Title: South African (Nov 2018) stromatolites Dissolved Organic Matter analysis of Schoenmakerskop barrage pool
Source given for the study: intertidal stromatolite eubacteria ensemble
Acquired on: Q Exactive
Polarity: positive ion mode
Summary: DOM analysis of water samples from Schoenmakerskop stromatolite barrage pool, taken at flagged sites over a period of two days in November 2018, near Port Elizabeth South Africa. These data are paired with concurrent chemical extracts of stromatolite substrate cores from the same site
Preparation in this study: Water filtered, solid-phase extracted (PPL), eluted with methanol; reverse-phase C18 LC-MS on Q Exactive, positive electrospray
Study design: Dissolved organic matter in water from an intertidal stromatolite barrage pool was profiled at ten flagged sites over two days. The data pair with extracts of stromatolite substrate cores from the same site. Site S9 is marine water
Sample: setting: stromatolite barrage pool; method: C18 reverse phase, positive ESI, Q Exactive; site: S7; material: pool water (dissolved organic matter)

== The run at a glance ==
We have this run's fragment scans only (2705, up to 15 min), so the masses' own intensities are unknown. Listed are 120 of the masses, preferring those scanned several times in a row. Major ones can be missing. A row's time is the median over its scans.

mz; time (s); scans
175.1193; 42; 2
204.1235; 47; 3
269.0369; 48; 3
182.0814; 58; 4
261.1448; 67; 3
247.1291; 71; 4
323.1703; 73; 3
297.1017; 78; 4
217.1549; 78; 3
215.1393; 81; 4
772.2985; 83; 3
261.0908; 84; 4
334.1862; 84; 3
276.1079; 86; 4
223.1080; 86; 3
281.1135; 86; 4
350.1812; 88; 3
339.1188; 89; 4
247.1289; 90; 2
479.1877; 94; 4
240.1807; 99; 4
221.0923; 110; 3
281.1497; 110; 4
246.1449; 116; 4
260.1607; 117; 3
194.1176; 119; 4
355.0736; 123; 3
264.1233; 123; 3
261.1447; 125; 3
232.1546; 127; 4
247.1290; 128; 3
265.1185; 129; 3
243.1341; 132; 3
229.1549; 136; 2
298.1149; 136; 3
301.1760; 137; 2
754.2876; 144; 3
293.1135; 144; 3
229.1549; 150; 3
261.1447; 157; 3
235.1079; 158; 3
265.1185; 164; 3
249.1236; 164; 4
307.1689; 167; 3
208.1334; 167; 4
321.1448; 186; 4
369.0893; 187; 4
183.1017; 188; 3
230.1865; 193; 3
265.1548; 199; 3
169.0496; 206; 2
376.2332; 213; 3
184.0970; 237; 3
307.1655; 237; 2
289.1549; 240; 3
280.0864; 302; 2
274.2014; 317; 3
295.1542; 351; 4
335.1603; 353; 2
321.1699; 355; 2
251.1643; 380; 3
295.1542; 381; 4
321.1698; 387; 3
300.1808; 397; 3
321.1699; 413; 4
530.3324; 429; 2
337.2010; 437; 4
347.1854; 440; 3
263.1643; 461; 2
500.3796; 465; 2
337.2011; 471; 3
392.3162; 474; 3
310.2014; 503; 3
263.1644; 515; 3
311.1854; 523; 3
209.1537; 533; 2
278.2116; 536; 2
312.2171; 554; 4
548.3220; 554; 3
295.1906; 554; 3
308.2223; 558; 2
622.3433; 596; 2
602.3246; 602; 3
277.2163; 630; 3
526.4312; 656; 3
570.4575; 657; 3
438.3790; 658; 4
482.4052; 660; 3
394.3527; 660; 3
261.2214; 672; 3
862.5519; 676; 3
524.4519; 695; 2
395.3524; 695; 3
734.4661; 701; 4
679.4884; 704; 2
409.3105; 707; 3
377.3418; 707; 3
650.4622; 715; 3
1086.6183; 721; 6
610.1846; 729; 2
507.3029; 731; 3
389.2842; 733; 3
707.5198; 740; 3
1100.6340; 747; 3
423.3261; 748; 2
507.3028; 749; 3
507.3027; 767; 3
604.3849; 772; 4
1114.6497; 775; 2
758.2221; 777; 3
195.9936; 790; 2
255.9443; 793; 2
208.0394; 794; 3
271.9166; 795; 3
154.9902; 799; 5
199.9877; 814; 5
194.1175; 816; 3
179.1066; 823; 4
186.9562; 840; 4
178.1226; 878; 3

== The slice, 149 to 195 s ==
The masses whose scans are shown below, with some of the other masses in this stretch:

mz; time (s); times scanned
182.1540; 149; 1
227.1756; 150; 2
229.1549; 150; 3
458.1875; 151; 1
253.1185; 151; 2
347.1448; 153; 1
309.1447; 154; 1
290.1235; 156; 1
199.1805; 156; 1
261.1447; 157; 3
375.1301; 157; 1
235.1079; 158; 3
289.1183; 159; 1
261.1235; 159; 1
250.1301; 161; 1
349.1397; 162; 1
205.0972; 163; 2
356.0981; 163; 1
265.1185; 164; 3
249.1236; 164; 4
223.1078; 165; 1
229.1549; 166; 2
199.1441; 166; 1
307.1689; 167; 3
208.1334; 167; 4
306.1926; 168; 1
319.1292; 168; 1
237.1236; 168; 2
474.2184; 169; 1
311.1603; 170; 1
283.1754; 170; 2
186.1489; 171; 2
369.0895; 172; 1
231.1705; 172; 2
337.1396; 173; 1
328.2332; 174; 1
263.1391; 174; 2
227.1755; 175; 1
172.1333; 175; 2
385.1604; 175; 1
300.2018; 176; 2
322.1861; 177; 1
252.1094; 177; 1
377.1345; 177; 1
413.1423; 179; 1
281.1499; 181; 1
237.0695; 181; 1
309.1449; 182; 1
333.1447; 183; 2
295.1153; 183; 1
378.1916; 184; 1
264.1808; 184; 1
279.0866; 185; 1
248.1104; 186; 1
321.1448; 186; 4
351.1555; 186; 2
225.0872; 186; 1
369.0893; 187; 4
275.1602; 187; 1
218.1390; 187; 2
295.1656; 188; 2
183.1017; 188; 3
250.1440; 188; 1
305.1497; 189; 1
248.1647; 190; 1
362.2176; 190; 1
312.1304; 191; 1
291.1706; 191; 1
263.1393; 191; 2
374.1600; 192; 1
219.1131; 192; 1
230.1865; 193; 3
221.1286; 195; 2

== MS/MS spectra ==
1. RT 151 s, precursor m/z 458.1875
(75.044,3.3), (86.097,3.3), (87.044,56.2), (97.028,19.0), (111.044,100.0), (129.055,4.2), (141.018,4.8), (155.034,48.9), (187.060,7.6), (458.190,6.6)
Likely formula C17H28O13 ([M+NH4]+, ion C17H32NO13+). (p = 0.99).
Peak formulas, by exact mass:
- 87.044 C4H7O2+
- 97.028 C5H5O2+
- 111.044 C6H7O2+
- 129.055 C6H9O3+
- 141.018 C6H5O4+
- 155.034 C7H7O4+
- 187.060 C8H11O5+
- 458.190 precursor

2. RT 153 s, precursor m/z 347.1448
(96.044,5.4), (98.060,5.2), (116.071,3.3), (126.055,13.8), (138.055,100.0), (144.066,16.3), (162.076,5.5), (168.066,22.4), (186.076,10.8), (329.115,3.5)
Tentatively (NAM)-A, CC(=O)NC1C(O)OC(CO)C(O)C1OC(C)C(=O)NC(C)C(=O)O (C14H24N2O9, [M+H-H2O]+). (p = 0.51).
Structure candidates for C14H24N2O9 [M+H-H2O]+, most likely first:
- (NAM)-A, CC(=O)NC1C(O)OC(CO)C(O)C1OC(C)C(=O)NC(C)C(=O)O (51%)
- other (49%)
Peak formulas, by exact mass:
- 96.044 C5H6NO+
- 98.060 C5H8NO+
- 126.055 C6H8NO2+
- 138.055 C7H8NO2+
- 144.066 C6H10NO3+
- 162.076 C6H12NO4+
- 168.066 C8H10NO3+
- 186.076 C8H12NO4+

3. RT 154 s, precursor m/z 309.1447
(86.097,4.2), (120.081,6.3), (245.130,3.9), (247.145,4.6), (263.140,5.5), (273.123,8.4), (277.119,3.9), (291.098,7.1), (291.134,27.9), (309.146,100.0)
Likely formula C15H20N2O5 ([M+H]+, ion C15H21N2O5+). (p = 0.78).
Peak formulas, by exact mass:
- 86.097 C5H12N+
- 120.081 C8H10N+
- 247.145 C14H19N2O2+ loss of CH2O3
- 263.140 C14H19N2O3+ loss of CH2O2
- 273.123 C15H17N2O3+ loss of 2 H2O
- 277.119 C14H17N2O4+ loss of CH4O
- 291.134 C15H19N2O4+ loss of H2O
- 309.146 precursor

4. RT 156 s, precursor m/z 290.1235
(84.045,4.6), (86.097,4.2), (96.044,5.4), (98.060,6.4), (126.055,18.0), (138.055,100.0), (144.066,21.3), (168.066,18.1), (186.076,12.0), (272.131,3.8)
The ion is C12H20NO7+. (p = 1.00).
Structure candidates for C12H19NO7 [M+H]+, most likely first:
- C=C(C)C(=O)OC1OC(CO)C(O)C(O)C1NC(C)=O (13%)
- CC(=O)N(C(=O)C1CC1)C1C(O)OC(CO)C(O)C1O (in silico) (4%)
- C=C(C)C(=O)OCC1OC(O)C(NC(C)=O)C(O)C1O (3%)
- other (80%)
Peak formulas, by exact mass:
- 84.045 C4H6NO+
- 86.097 C5H12N+
- 96.044 C5H6NO+
- 98.060 C5H8NO+
- 126.055 C6H8NO2+
- 138.055 C7H8NO2+
- 144.066 C6H10NO3+
- 168.066 C8H10NO3+
- 186.076 C8H12NO4+

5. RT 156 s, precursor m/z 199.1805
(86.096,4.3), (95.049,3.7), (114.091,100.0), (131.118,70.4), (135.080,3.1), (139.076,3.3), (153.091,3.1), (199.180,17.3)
Likely formula C11H22N2O ([M+H]+, ion C11H23N2O+). (p = 0.93).
Structure candidates for C11H22N2O [M+H]+, most likely first:
- CC(=O)NCCCCNC1CCCC1 (16%)
- other (84%)
Peak formulas, by exact mass:
- 86.096 C5H12N+
- 114.091 C6H12NO+ loss of C5H11N
- 131.118 C6H15N2O+ loss of C5H8
- 199.180 precursor

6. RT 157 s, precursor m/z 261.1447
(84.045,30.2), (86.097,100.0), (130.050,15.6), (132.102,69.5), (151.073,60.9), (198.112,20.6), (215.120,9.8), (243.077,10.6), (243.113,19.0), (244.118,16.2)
Likely formula C11H20N2O5 ([M+H]+, ion C11H21N2O5+). (p = 0.97).
Peak formulas, by exact mass:
- 84.045 C4H6NO+
- 86.097 C5H12N+
- 130.050 C5H8NO3+
- 132.102 C6H14NO2+
- 198.112 C10H16NO3+ loss of CH5NO2
- 244.118 C11H18NO5+ loss of NH3

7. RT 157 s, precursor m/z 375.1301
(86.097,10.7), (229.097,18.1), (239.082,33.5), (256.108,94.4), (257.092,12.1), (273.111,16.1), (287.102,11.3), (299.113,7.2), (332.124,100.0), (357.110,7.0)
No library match. Ranked ion formulas (unconfirmed): C17H19N4O6+ 0.85. Top candidate: [M+H]+ of C17H18N4O6. Under C17H19N4O6+: fragment formulas: 332.124 C16H18N3O5+, 299.113 C15H15N4O3+, 287.102 C15H15N2O4+, 257.092 C14H13N2O3+, 256.108 C14H14N3O2+, 239.082 C14H11N2O2+, 229.097 C13H13N2O2+, 86.097 C5H12N+. Precursor loses HNCO to 332.124.

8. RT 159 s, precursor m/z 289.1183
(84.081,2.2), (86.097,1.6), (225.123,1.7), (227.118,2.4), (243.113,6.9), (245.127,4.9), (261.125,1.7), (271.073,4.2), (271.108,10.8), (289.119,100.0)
Likely formula C15H16N2O4 ([M+H]+, ion C15H17N2O4+). (p = 0.72).
Structure candidates for C15H16N2O4 [M+H]+, most likely first:
- Apaziquone, Cn1c(C=CCO)c(CO)c2c1C(=O)C=C(N1CC1)C2=O (42%)
- other (58%)
Peak formulas, by exact mass:
- 84.081 C5H10N+
- 86.097 C5H12N+
- 227.118 C14H15N2O+ loss of CH2O3
- 243.113 C14H15N2O2+ loss of CH2O2
- 271.108 C15H15N2O3+ loss of H2O
- 289.119 precursor

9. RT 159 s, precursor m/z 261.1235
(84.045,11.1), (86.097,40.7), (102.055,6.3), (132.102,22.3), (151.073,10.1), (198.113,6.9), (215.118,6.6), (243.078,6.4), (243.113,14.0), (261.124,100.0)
The ion is C14H17N2O3+. A better scan would help confirm this. (p = 0.97).
Peak formulas, by exact mass:
- 84.045 C4H6NO+
- 86.097 C5H12N+
- 102.055 C4H8NO2+
- 215.118 C13H15N2O+ loss of CH2O2
- 243.113 C14H15N2O2+ loss of H2O
- 261.124 precursor

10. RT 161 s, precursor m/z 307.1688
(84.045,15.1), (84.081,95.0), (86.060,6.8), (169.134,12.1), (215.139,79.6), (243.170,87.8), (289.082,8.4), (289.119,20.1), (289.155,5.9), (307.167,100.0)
Formula C13H26N2O4S ([M+H]+), rings plus double bonds: 2. No structure assigned.
Peak formulas, by exact mass:
- 84.045 C4H6NO+
- 84.081 C5H10N+
- 86.060 C4H8NO+
- 169.134 C9H17N2O+
- 215.139 C10H19N2O3+ loss of C3H8OS
- 243.170 C12H23N2O3+ loss of CH4OS
- 307.167 precursor

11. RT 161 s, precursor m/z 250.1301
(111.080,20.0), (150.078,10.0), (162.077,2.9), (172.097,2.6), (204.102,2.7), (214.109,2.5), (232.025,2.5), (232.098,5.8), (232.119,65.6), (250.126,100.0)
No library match. Ranked ion formulas (unconfirmed): C11H16N5O2+ 0.95. Top candidate: [M+H]+ of C11H15N5O2. Under C11H16N5O2+: fragment formulas: 232.119 C11H14N5O+, 162.077 C7H8N5+, 150.078 C6H8N5+, 111.080 C7H11O+. Precursor loses H2O to 232.119.

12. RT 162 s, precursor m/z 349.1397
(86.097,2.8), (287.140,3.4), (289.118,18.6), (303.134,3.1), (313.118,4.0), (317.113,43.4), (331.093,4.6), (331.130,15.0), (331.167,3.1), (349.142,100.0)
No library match. No confident formula. Precursor loses H2O to 331.130, CH4O to 317.113, C2H4O2 to 289.118. Small ions: 86.097 C5H12N+.

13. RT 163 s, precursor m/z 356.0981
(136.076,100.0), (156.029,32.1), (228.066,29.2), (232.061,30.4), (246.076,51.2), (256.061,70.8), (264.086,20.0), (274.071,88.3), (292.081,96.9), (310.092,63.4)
The ion is C15H18NO9+. (p = 1.00). Class: Carboxylic acids and derivatives.
Peak formulas, by exact mass:
- 136.076 C8H10NO+
- 156.029 C6H6NO4+
- 228.066 C13H10NO3+
- 232.061 C12H10NO4+
- 246.076 C13H12NO4+
- 256.061 C14H10NO4+
- 264.086 C13H14NO5+ loss of C2H4O4
- 274.071 C14H12NO5+
- 292.081 C14H14NO6+ loss of CH2O2 + H2O
- 310.092 C14H16NO7+ loss of CH2O2

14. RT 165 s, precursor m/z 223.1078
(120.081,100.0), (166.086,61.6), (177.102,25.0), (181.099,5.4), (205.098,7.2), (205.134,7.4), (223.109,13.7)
[M+H]+ of C11H14N2O3. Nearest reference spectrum Glycyl-L-phenylalanine, NCC(=O)NC(Cc1ccccc1)C(=O)O; the fit is partial, so an isomer is as likely.
Peak formulas, by exact mass:
- 120.081 C8H10N+
- 166.086 C9H12NO2+ loss of C2H3NO
- 177.102 C10H13N2O+ loss of CH2O2
- 205.098 C11H13N2O2+ loss of H2O
- 223.109 precursor

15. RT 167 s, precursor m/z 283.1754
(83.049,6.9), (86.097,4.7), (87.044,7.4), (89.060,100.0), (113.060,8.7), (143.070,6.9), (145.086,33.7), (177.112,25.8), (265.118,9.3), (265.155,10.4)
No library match. Ranked ion formulas (unconfirmed): C12H27O7+ 0.52. Top candidate: [M+H]+ of C12H26O7. Under C12H27O7+: peaks explained: 177.112 C8H17O4+, 143.070 C7H11O3+, 113.060 C6H9O2+, 89.060 C4H9O2+, 87.044 C4H7O2+, 83.049 C5H7O+.

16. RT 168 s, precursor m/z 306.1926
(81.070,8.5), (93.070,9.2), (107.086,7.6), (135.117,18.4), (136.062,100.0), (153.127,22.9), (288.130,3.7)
Ion formula probably C14H28NO6+. The call may need more than this one scan.

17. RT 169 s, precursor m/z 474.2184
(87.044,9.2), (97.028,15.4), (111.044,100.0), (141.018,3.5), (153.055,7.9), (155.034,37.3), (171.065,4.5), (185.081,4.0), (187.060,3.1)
Likely formula C18H32O13 ([M+NH4]+, ion C18H36NO13+). (p = 0.74).
Peak formulas, by exact mass:
- 87.044 C4H7O2+
- 97.028 C5H5O2+
- 111.044 C6H7O2+
- 153.055 C8H9O3+
- 155.034 C7H7O4+
- 171.065 C8H11O4+
- 185.081 C9H13O4+

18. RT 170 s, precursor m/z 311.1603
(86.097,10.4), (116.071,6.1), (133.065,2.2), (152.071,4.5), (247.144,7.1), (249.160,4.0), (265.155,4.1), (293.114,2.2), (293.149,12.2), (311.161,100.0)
Ion formula probably C15H23N2O5+. (p = 0.76).
Peak formulas, by exact mass:
- 86.097 C5H12N+
- 116.071 C5H10NO2+
- 133.065 C9H9O+
- 152.071 C8H10NO2+
- 247.144 C14H19N2O2+ loss of CH2O2 + H2O
- 249.160 C14H21N2O2+ loss of CH2O3
- 265.155 C14H21N2O3+ loss of CH2O2
- 293.149 C15H21N2O4+ loss of H2O
- 311.161 precursor

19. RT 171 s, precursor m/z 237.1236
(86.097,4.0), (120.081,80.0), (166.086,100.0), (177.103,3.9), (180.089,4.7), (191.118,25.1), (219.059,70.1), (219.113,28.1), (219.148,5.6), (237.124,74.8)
[M+H]+ of C12H16N2O3; a weak lead is Ala-phe, CC(N)C(=O)NC(Cc1ccccc1)C(=O)O or something close to it. (p = 0.52).
Peak formulas, by exact mass:
- 86.097 C5H12N+
- 120.081 C8H10N+
- 166.086 C9H12NO2+ loss of C3H5NO
- 191.118 C11H15N2O+ loss of CH2O2
- 219.113 C12H15N2O2+ loss of H2O
- 237.124 precursor

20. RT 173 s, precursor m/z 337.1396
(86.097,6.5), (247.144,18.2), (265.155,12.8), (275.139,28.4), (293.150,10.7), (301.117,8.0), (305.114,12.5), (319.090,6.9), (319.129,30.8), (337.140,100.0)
The ion is C16H21N2O6+. (p = 0.99).
Peak formulas, by exact mass:
- 86.097 C5H12N+
- 247.144 C14H19N2O2+ loss of C2H2O4
- 265.155 C14H21N2O3+ loss of C2O3
- 275.139 C15H19N2O3+ loss of CH2O3
- 293.150 C15H21N2O4+ loss of CO2
- 301.117 C16H17N2O4+ loss of 2 H2O
- 305.114 C15H17N2O5+ loss of CH4O
- 319.129 C16H19N2O5+ loss of H2O
- 337.140 precursor

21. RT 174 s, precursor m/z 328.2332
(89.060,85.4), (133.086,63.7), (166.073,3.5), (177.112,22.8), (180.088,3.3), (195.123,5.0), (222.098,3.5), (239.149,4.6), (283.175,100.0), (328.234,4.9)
Tentatively CCOCCOCCOCCOCCOCCOCCO (C14H30O7, [M+NH4]+). (p = 0.63).
Structure candidates for C14H30O7 [M+NH4]+, most likely first:
- CCOCCOCCOCCOCCOCCOCCO (63%)
- other (37%)
Peak formulas, by exact mass:
- 89.060 C4H9O2+
- 177.112 C8H17O4+
- 195.123 C8H19O5+
- 239.149 C10H23O6+ loss of C4H11NO
- 283.175 C12H27O7+ loss of C2H7N
- 328.234 precursor

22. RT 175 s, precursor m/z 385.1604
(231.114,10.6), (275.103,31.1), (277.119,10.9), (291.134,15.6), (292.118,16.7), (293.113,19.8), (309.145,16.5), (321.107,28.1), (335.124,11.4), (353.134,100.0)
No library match. Ranked ion formulas (unconfirmed): C17H25N2O8+ 0.89. Top candidate: [M+H]+ of C17H24N2O8. Under C17H25N2O8+: fragment formulas: 353.134 C16H21N2O7+, 335.124 C16H19N2O6+, 321.107 C15H17N2O6+, 309.145 C15H21N2O5+, 293.113 C14H17N2O5+, 292.118 C15H18NO5+, 291.134 C15H19N2O4+, 277.119 C14H17N2O4+, 275.103 C14H15N2O4+. Precursor loses CH4O to 353.134.

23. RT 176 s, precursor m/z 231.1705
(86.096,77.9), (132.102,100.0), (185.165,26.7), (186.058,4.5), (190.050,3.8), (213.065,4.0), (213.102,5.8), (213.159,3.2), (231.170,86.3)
Likely formula C11H22N2O3 ([M+H]+, ion C11H23N2O3+). (p = 0.97). Class: Carboxylic acids and derivatives.
Structure candidates for C11H22N2O3 [M+H]+, most likely first:
- Valylleucine, CC(C)CC(NC(=O)C(N)C(C)C)C(=O)O (25%)
- ValylIsoleucine, CCC(C)C(NC(=O)C(N)C(C)C)C(=O)O (11%)
- Leucylvaline, CC(C)CC(N)C(=O)NC(C(=O)O)C(C)C (4%)
- other (60%)
Peak formulas, by exact mass:
- 86.096 C5H12N+
- 132.102 C6H14NO2+ loss of C5H9NO
- 185.165 C10H21N2O+ loss of CH2O2
- 231.170 precursor

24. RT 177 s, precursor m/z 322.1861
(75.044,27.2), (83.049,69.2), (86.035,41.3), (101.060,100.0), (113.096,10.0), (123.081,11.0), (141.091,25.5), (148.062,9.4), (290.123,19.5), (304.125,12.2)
Likely formula C14H24O7 ([M+NH4]+, ion C14H28NO7+). (p = 0.89).
Peak formulas, by exact mass:
- 75.044 C3H7O2+
- 83.049 C5H7O+
- 101.060 C5H9O2+
- 113.096 C7H13O+
- 141.091 C8H13O2+

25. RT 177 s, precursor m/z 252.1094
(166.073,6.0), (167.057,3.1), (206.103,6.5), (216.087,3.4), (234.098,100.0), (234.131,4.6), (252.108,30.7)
Likely formula C10H13N5O3 ([M+H]+, ion C10H14N5O3+). (p = 0.98).
Peak formulas, by exact mass:
- 166.073 C6H8N5O+ loss of C4H6O2
- 206.103 C9H12N5O+ loss of CH2O2
- 234.098 C10H12N5O2+ loss of H2O
- 252.108 precursor

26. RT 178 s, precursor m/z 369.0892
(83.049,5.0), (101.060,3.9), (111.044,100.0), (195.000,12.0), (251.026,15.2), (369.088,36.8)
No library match. Ranked ion formulas (unconfirmed): C10H17N4O11+ 0.67. Top candidate: [M+H]+ of C10H16N4O11. Under C10H17N4O11+: fragments: 251.026 C5H7N4O8+, 111.044 C6H7O2+, 83.049 C5H7O+.

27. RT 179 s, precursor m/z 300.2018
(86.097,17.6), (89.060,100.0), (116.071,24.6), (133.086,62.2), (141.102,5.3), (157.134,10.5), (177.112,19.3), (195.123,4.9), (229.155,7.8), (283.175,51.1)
The ion is C12H30NO7+. (p = 1.00).
Peak formulas, by exact mass:
- 89.060 C4H9O2+
- 195.123 C8H19O5+
- 283.175 C12H27O7+ loss of NH3

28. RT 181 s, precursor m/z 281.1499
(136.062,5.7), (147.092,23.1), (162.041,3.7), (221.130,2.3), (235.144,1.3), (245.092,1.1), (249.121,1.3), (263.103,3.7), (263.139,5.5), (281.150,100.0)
Ion formula probably C14H21N2O4+. (p = 0.81).
Peak formulas, by exact mass:
- 147.092 C9H11N2+
- 235.144 C13H19N2O2+ loss of CH2O2
- 263.139 C14H19N2O3+ loss of H2O
- 281.150 precursor

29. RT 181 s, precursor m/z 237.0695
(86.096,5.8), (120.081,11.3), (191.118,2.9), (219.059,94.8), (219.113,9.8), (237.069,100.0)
Ion formula probably C11H13N2O2S+. (p = 0.53).
Peak formulas, by exact mass:
- 120.081 C8H10N+
- 219.059 C11H11N2OS+ loss of H2O
- 237.069 precursor

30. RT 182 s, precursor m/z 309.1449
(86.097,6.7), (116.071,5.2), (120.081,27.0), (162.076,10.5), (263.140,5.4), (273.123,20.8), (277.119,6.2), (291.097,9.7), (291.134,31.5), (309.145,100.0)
Likely formula C15H20N2O5 ([M+H]+, ion C15H21N2O5+). (p = 0.96).
Peak formulas, by exact mass:
- 86.097 C5H12N+
- 116.071 C5H10NO2+
- 120.081 C8H10N+
- 162.076 C6H12NO4+
- 263.140 C14H19N2O3+ loss of CH2O2
- 273.123 C15H17N2O3+ loss of 2 H2O
- 277.119 C14H17N2O4+ loss of CH4O
- 291.134 C15H19N2O4+ loss of H2O
- 309.145 precursor

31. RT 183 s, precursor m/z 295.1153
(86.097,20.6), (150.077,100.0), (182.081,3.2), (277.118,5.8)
Ion formula probably C11H15N6O4+. (p = 0.56).
Structure candidates for C11H14N6O4 [M+H]+, most likely first:
- CNc1ncnc2c1ncn2C1OC(C(=O)O)C(N)C1O (17%)
- CC(O)C(NC(=O)N(C)c1ncnc2nc[nH]c12)C(=O)O (4%)
- other (79%)
Peak formulas, by exact mass:
- 86.097 C5H12N+
- 150.077 C6H8N5+

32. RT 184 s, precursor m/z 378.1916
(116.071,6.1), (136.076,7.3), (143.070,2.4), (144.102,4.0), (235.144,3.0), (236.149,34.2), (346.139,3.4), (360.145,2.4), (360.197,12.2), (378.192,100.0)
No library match. No confident formula. Small ions: 144.102 C7H14NO2+, 143.070 C7H11O3+, 136.076 C8H10NO+, 116.071 C5H10NO2+.

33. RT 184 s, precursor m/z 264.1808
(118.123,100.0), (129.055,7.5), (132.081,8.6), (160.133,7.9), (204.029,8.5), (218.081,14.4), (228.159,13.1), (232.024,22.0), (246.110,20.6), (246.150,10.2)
Ion formula probably C12H26NO5+. (p = 0.58).
Peak formulas, by exact mass:
- 118.123 C6H16NO+
- 129.055 C6H9O3+
- 132.081 C9H10N+
- 160.133 C8H18NO2+
- 228.159 C12H22NO3+ loss of 2 H2O

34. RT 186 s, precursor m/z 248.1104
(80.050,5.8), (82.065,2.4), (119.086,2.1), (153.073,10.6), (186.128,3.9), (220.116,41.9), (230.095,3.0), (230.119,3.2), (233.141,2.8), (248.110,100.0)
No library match. Ranked ion formulas (unconfirmed): C14H18NOS+ 0.63. Top candidate: [M+H]+ of C14H17NOS. Under C14H18NOS+: assigned ions: 220.116 C13H18NS+, 186.128 C13H16N+, 153.073 C9H13S+, 119.086 C9H11+, 82.065 C5H8N+. Precursor loses CO to 220.116.

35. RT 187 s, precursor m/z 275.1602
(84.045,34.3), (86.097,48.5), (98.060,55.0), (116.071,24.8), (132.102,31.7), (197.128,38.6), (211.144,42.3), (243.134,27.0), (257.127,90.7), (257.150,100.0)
Likely formula C12H22N2O5 ([M+H]+, ion C12H23N2O5+). (p = 0.96).
Peak formulas, by exact mass:
- 84.045 C4H6NO+
- 86.097 C5H12N+
- 98.060 C5H8NO+
- 116.071 C5H10NO2+
- 132.102 C6H14NO2+
- 197.128 C10H17N2O2+ loss of C2H6O3
- 211.144 C11H19N2O2+ loss of CH2O2 + H2O
- 243.134 C11H19N2O4+ loss of CH4O
- 257.150 C12H21N2O4+ loss of H2O

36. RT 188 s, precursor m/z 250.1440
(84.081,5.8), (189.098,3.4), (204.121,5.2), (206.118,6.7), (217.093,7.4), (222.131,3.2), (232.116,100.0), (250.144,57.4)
The ion is C14H20NO3+. This ion alone may not settle the call.

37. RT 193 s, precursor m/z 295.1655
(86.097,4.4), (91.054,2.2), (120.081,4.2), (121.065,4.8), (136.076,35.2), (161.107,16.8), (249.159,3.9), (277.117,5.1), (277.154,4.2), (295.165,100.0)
[M+H]+ of C15H22N2O4; a weak lead is H-Tyr-Leu-OH, CC(C)CC(NC(=O)C(N)Cc1ccc(O)cc1)C(=O)O or something close to it. (p = 0.54).
Structure candidates for C15H22N2O4 [M+H]+, most likely first:
- H-Tyr-Leu-OH, CC(C)CC(NC(=O)C(N)Cc1ccc(O)cc1)C(=O)O (7%)
- H-Tyr-Ile-OH, CCC(C)C(NC(=O)C(N)Cc1ccc(O)cc1)C(=O)O (5%)
- other (88%)
Peak formulas, by exact mass:
- 86.097 C5H12N+
- 91.054 C7H7+
- 120.081 C8H10N+
- 121.065 C8H9O+
- 136.076 C8H10NO+
- 161.107 C10H13N2+
- 249.159 C14H21N2O2+ loss of CH2O2
- 277.154 C15H21N2O3+ loss of H2O
- 295.165 precursor

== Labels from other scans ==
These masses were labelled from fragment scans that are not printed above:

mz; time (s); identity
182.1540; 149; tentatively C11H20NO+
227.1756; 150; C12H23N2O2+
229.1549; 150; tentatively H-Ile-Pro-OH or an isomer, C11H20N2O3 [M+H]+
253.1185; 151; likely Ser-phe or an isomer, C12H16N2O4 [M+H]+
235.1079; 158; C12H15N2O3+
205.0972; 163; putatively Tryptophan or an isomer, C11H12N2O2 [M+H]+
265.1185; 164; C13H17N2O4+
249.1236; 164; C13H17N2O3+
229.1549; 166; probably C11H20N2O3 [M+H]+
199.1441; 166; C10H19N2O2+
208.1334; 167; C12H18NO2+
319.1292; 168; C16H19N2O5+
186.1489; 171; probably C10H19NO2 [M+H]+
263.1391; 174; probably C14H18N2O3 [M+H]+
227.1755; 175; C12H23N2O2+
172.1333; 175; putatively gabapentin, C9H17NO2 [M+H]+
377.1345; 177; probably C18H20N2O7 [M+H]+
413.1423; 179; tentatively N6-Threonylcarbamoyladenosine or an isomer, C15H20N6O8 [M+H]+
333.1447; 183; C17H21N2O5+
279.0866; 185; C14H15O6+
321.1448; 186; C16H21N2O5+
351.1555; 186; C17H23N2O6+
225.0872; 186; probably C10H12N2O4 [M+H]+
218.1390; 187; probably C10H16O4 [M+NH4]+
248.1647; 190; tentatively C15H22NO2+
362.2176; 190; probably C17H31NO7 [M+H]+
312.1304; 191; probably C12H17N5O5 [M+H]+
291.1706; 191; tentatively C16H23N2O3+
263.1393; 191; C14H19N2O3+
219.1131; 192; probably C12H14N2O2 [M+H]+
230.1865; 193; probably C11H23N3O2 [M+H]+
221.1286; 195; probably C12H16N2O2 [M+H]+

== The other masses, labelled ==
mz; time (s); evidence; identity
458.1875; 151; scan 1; probably C17H28O13 [M+NH4]+
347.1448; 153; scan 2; tentatively (NAM)-A, C14H24N2O9 [M+H-H2O]+
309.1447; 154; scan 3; probably C15H20N2O5 [M+H]+
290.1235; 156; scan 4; C12H20NO7+
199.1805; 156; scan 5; probably C11H22N2O [M+H]+
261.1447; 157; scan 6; probably C11H20N2O5 [M+H]+
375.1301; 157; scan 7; unlabelled
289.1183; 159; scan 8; probably C15H16N2O4 [M+H]+
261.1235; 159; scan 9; probably C14H17N2O3+
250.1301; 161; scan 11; unlabelled
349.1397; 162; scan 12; unlabelled
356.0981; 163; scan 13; C15H18NO9+
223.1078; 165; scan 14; tentatively Glycyl-L-phenylalanine or an isomer, C11H14N2O3 [M+H]+
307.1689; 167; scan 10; probably C13H26N2O4S [M+H]+
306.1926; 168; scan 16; tentatively C14H28NO6+
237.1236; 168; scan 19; tentatively Ala-phe or an isomer, C12H16N2O3 [M+H]+
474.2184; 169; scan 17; probably C18H32O13 [M+NH4]+
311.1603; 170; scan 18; tentatively C15H23N2O5+
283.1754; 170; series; probably an ethoxylated polymer, in a series 44.026 Da apart in neutral mass
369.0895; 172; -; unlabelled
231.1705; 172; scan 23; probably C11H22N2O3 [M+H]+
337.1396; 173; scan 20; C16H21N2O6+
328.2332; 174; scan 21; tentatively CCOCCOCCOCCOCCOCCOCCO, C14H30O7 [M+NH4]+, usually a lab contaminant
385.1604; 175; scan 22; unlabelled
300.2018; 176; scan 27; C12H30NO7+
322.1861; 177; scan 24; probably C14H24O7 [M+NH4]+
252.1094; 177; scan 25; probably C10H13N5O3 [M+H]+
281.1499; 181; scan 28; tentatively C14H21N2O4+
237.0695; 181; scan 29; tentatively C11H13N2O2S+
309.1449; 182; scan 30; probably C15H20N2O5 [M+H]+
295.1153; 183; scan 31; tentatively C11H15N6O4+
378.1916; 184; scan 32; unlabelled
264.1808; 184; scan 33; tentatively C12H26NO5+
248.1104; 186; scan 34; unlabelled
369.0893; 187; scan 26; unlabelled
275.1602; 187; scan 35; probably C12H22N2O5 [M+H]+
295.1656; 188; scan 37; tentatively H-Tyr-Leu-OH or an isomer, C15H22N2O4 [M+H]+
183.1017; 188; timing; probably [M+H-H2O]+ of the molecule that gives 218.1390 (C10H16O4)
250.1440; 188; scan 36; probably C14H20NO3+
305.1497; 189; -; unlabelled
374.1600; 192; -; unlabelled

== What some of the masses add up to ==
- At 187 s, 2 masses probably come from one molecule, C10H16O4: 218.1390 [M+NH4]+ and 183.1017 [M+H-H2O]+.